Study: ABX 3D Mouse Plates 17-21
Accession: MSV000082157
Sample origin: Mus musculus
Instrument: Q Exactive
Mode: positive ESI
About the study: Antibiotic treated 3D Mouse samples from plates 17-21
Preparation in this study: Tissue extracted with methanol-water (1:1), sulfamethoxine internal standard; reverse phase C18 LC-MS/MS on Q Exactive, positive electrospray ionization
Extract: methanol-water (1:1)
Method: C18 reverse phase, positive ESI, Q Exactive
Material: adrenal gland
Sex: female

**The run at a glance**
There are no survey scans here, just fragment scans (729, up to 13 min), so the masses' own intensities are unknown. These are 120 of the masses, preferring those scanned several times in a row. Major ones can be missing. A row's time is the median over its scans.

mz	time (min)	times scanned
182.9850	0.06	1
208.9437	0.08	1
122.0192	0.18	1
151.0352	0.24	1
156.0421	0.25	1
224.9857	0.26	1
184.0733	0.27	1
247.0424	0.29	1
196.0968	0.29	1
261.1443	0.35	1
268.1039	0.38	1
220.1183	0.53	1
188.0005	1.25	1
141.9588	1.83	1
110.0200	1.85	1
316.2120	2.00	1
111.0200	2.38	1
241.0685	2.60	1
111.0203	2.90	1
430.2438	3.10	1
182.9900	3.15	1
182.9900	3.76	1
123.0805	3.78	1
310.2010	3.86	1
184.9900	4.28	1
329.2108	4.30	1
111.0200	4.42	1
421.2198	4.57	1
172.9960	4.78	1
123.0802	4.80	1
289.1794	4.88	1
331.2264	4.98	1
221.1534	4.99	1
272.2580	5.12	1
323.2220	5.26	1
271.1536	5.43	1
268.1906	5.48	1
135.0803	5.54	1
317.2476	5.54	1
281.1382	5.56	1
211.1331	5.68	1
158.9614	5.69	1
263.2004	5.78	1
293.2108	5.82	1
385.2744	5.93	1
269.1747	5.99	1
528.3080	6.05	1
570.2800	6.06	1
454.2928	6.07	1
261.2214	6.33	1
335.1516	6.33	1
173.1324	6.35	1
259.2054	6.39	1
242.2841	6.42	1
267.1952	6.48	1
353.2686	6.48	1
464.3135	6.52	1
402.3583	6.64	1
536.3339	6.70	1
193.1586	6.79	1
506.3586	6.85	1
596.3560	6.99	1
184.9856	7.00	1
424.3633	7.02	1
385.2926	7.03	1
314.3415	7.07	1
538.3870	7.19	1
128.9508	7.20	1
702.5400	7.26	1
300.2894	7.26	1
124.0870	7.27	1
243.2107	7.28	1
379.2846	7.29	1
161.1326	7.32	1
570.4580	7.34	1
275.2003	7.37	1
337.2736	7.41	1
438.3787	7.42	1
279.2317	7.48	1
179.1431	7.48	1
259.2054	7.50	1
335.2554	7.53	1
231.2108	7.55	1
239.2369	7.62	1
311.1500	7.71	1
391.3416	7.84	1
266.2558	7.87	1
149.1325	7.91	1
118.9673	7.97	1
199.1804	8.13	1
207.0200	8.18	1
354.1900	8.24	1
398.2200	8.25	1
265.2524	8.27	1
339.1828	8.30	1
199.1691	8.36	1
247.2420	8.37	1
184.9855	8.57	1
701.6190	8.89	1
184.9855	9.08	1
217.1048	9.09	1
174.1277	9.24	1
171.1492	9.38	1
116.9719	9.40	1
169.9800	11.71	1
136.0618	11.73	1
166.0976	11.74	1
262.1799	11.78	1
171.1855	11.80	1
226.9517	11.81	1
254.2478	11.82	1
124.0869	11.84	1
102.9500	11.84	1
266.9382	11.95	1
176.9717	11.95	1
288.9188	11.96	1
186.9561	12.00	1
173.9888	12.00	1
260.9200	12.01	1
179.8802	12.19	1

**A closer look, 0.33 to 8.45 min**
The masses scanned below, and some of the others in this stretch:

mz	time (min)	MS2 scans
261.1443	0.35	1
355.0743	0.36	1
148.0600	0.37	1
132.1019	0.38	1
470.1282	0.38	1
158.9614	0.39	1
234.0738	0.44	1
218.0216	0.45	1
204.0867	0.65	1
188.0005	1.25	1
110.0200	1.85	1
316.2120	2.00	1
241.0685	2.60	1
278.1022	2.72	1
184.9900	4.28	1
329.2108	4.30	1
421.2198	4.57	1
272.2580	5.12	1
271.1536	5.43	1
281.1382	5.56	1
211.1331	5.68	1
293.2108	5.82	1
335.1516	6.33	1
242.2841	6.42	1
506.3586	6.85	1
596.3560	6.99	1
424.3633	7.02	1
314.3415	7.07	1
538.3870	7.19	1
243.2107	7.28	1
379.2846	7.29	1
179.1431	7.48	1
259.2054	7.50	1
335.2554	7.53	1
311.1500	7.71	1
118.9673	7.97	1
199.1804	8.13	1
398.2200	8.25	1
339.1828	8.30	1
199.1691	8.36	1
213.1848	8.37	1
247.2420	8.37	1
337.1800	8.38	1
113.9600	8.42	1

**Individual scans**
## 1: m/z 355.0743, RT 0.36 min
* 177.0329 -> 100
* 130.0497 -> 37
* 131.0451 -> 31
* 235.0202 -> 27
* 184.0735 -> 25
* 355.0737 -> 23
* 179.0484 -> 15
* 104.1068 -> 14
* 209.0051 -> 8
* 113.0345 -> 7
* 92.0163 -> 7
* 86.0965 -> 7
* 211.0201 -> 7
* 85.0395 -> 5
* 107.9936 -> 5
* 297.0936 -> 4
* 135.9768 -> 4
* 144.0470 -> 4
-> Assigned ions: 177.0329 C5H9N2O3S+, 130.0497 C5H8NO3+. [M+H]+ of C10H18N4O6S2; probably Cys-Gly disulfide, NC(CSSCC(N)C(=O)NCC(=O)O)C(=O)NCC(=O)O or a near isomer. Estimated probability 0.72.

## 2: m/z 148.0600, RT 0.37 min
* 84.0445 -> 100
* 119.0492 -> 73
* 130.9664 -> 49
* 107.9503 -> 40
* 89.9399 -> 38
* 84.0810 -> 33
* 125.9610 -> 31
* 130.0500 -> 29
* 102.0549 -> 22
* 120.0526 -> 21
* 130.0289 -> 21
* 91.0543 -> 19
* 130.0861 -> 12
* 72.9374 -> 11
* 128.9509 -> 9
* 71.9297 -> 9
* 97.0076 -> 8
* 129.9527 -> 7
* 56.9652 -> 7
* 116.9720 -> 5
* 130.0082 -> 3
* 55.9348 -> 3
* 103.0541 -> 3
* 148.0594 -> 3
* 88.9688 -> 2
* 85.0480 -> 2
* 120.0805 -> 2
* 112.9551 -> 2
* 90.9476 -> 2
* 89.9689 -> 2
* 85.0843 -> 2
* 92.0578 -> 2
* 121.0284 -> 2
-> Mass differences fit H2O to 130.0500, CH2O2 to 102.0549, CH2O2 + H2O to 84.0445. Fragments: 130.0500 C5H8NO3+, 84.0445 C4H6NO+. Likely glutamic acid, NC(CCC(=O)O)C(=O)O (C5H9NO4, [M+H]+). Some main peaks are unassigned, so the spectrum may be mixed.

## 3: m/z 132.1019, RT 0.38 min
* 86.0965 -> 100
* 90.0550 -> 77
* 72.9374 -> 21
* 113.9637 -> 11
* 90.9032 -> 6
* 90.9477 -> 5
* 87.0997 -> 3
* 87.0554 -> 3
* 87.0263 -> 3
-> Mass differences fit C3H6 to 90.0550, CH2O2 to 86.0965. Likely formula C6H13NO2 ([M+H]+, ion C6H14NO2+). A better scan would help confirm this. Estimated probability 0.92.
Candidates for C6H13NO2 [M+H]+, with the chance of each: 0.23 2-(propan-2-ylamino)propanoic acid, CC(C)NC(C)C(=O)O; 0.07 Leucine, CC(C)CC(N)C(=O)O; 0.70 not listed

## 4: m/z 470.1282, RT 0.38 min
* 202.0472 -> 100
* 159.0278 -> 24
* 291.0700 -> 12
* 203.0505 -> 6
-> Assigned ions: 291.0700 C10H12N4NaO5+, 202.0472 C9H9NNaO3+, 159.0278 C5H4N4NaO+. Ion formula probably C19H21N5NaO8+. Estimated probability 0.52.

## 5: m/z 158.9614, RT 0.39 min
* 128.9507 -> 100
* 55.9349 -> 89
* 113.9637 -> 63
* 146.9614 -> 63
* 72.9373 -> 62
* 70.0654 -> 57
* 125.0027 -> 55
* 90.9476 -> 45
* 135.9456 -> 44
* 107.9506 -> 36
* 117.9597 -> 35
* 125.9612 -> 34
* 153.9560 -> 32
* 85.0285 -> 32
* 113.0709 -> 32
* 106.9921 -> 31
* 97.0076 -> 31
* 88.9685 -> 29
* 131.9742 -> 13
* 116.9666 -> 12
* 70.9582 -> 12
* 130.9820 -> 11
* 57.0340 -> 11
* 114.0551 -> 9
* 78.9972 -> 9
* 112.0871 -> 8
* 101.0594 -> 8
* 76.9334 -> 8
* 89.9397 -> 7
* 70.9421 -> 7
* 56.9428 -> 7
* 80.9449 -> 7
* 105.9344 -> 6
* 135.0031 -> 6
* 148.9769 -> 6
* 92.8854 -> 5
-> Reads as salt cluster ion. Estimated probability 0.80.

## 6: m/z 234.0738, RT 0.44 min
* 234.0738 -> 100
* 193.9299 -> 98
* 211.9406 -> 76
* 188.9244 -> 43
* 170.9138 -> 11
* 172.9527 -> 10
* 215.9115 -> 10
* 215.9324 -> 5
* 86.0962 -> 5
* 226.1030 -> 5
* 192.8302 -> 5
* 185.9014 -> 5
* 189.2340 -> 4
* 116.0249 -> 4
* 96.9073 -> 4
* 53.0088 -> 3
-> Reads as inorganic or metal-containing ion. Estimated probability 0.80.

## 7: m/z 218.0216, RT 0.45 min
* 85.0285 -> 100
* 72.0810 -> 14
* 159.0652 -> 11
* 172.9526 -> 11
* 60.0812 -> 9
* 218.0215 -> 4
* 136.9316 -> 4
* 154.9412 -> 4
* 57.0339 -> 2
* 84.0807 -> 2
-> By mass alone: 85.0285 C4H5O2+. Commonly read as 85.0285 (the acylcarnitine marker), though other structures fit. Candidate ion formulas, none certain: C7H9NO5P+ 0.20.

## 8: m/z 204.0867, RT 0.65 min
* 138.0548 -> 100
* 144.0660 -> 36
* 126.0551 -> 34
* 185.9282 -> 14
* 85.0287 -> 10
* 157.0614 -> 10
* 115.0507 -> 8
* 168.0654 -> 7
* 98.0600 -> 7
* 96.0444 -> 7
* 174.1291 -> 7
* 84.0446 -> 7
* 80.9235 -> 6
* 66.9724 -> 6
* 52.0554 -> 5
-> Fragment formulas: 144.0660 C6H10NO3+, 138.0548 C7H8NO2+, 126.0551 C6H8NO2+, 85.0287 C4H5O2+. Ion formula C8H14NO5+; adduct and structure open. Estimated probability 1.00. Class: Organooxygen compounds.

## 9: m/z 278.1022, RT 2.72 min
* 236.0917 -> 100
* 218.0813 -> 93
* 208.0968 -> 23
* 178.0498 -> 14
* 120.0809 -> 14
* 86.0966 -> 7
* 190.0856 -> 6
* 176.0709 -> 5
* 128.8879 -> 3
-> Peaks explained: 236.0917 C12H14NO4+, 218.0813 C12H12NO3+, 208.0968 C11H14NO3+, 190.0856 C11H12NO2+, 178.0498 C9H8NO3+, 120.0809 C8H10N+. Best formula C14H15NO5 as [M+H]+; not identified further.

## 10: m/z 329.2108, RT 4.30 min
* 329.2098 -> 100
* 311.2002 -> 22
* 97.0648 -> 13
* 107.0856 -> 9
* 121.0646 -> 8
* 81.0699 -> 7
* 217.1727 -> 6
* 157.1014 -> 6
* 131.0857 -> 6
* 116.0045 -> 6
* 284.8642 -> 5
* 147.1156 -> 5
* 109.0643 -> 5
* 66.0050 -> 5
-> Fragments: 311.2002 C21H27O2+, 107.0856 C8H11+, 97.0648 C6H9O+. Ion formula C21H29O3+; adduct and structure open. Estimated probability 0.99. Class: Steroids and steroid derivatives.

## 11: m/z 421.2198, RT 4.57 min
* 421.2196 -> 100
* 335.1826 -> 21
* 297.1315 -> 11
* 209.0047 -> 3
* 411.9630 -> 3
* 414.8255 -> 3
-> Peaks explained: 335.1826 C17H28NaO5+, 297.1315 C13H22NaO6+, 209.0047 C7H6NaO6+. Ion formula C21H34NaO7+; adduct and structure open. Estimated probability 0.91.

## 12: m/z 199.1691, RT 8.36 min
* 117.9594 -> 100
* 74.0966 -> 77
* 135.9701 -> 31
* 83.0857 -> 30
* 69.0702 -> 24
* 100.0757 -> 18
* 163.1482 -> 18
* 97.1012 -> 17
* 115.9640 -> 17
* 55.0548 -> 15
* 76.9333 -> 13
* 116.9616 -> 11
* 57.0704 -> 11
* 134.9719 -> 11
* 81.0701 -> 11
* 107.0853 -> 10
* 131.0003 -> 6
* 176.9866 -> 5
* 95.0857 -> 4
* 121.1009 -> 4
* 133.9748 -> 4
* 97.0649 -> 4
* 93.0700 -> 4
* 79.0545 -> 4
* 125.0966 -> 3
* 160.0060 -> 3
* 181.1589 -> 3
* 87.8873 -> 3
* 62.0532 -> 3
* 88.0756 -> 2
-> Mass differences fit 2 H2O to 163.1482. Fragment formulas: 163.1482 C12H19+, 97.1012 C7H13+, 83.0857 C6H11+, 69.0702 C5H9+. Likely formula C12H22O2 ([M+H]+, ion C12H23O2+). Some main peaks are unassigned, so the spectrum may be mixed.

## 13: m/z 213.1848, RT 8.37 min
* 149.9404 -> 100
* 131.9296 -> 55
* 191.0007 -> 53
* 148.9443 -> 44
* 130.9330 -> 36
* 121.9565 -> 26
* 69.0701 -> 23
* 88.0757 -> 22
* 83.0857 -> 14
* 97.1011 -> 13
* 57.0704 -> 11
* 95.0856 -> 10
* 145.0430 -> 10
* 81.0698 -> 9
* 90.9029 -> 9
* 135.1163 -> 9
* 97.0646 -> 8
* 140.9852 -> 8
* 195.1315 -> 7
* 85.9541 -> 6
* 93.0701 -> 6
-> Fragments: 83.0857 C6H11+, 69.0701 C5H9+. Ion formula probably C13H25O2+. Some main peaks are unassigned, so the spectrum may be mixed.

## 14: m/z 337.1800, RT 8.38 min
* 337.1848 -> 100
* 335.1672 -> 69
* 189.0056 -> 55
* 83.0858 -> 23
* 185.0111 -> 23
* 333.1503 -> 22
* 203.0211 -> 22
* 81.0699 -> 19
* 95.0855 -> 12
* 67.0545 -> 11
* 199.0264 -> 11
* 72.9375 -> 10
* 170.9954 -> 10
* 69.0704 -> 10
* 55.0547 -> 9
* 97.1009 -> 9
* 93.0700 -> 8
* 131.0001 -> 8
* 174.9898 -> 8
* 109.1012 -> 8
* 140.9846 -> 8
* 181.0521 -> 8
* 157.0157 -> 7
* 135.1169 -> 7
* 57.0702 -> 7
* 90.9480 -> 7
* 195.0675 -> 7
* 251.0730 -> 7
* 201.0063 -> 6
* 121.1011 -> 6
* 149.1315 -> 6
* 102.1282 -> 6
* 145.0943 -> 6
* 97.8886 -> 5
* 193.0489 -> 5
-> Probably not a sample metabolite as such: iron adduct ion, FeC16H34O2Na+. Estimated probability 0.56.

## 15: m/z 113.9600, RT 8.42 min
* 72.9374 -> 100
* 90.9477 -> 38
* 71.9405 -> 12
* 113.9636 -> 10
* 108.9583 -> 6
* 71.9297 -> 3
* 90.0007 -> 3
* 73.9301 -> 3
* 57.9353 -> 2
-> Reads as inorganic or metal-containing ion. Estimated probability 0.80.

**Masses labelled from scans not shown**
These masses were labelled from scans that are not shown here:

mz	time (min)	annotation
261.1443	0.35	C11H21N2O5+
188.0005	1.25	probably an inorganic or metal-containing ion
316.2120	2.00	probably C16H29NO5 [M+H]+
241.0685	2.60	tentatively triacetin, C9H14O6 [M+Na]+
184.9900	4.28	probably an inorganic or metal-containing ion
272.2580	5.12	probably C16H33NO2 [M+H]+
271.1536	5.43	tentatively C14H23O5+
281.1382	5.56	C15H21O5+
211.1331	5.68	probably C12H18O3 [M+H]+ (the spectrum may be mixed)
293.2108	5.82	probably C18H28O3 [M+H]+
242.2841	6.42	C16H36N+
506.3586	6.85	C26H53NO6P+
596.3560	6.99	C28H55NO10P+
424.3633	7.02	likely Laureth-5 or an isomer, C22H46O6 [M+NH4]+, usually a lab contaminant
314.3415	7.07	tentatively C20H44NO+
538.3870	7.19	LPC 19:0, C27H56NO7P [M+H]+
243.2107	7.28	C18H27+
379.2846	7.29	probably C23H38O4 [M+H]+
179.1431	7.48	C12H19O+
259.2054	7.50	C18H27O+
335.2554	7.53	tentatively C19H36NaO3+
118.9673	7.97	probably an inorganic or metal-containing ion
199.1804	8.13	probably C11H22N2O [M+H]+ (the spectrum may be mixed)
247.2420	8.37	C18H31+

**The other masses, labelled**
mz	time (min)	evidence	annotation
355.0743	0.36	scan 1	likely Cys-Gly disulfide or an isomer, C10H18N4O6S2 [M+H]+
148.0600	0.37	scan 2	likely glutamic acid, C5H9NO4 [M+H]+ (the spectrum may be mixed)
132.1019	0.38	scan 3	probably C6H13NO2 [M+H]+
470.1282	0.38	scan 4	tentatively C19H21N5NaO8+
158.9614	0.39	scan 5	probably a salt cluster ion
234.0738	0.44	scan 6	probably an inorganic or metal-containing ion
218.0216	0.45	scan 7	unassigned
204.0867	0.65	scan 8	C8H14NO5+
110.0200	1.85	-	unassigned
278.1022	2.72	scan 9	probably C14H15NO5 [M+H]+
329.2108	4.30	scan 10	C21H29O3+
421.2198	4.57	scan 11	C21H34NaO7+
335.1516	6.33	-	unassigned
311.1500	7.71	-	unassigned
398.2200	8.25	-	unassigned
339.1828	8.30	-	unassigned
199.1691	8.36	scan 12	probably C12H22O2 [M+H]+ (the spectrum may be mixed)
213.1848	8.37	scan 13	tentatively C13H25O2+ (the spectrum may be mixed)
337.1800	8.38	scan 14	probably an iron adduct ion
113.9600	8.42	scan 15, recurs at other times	probably an inorganic or metal-containing ion (perhaps background, or a peak's tail)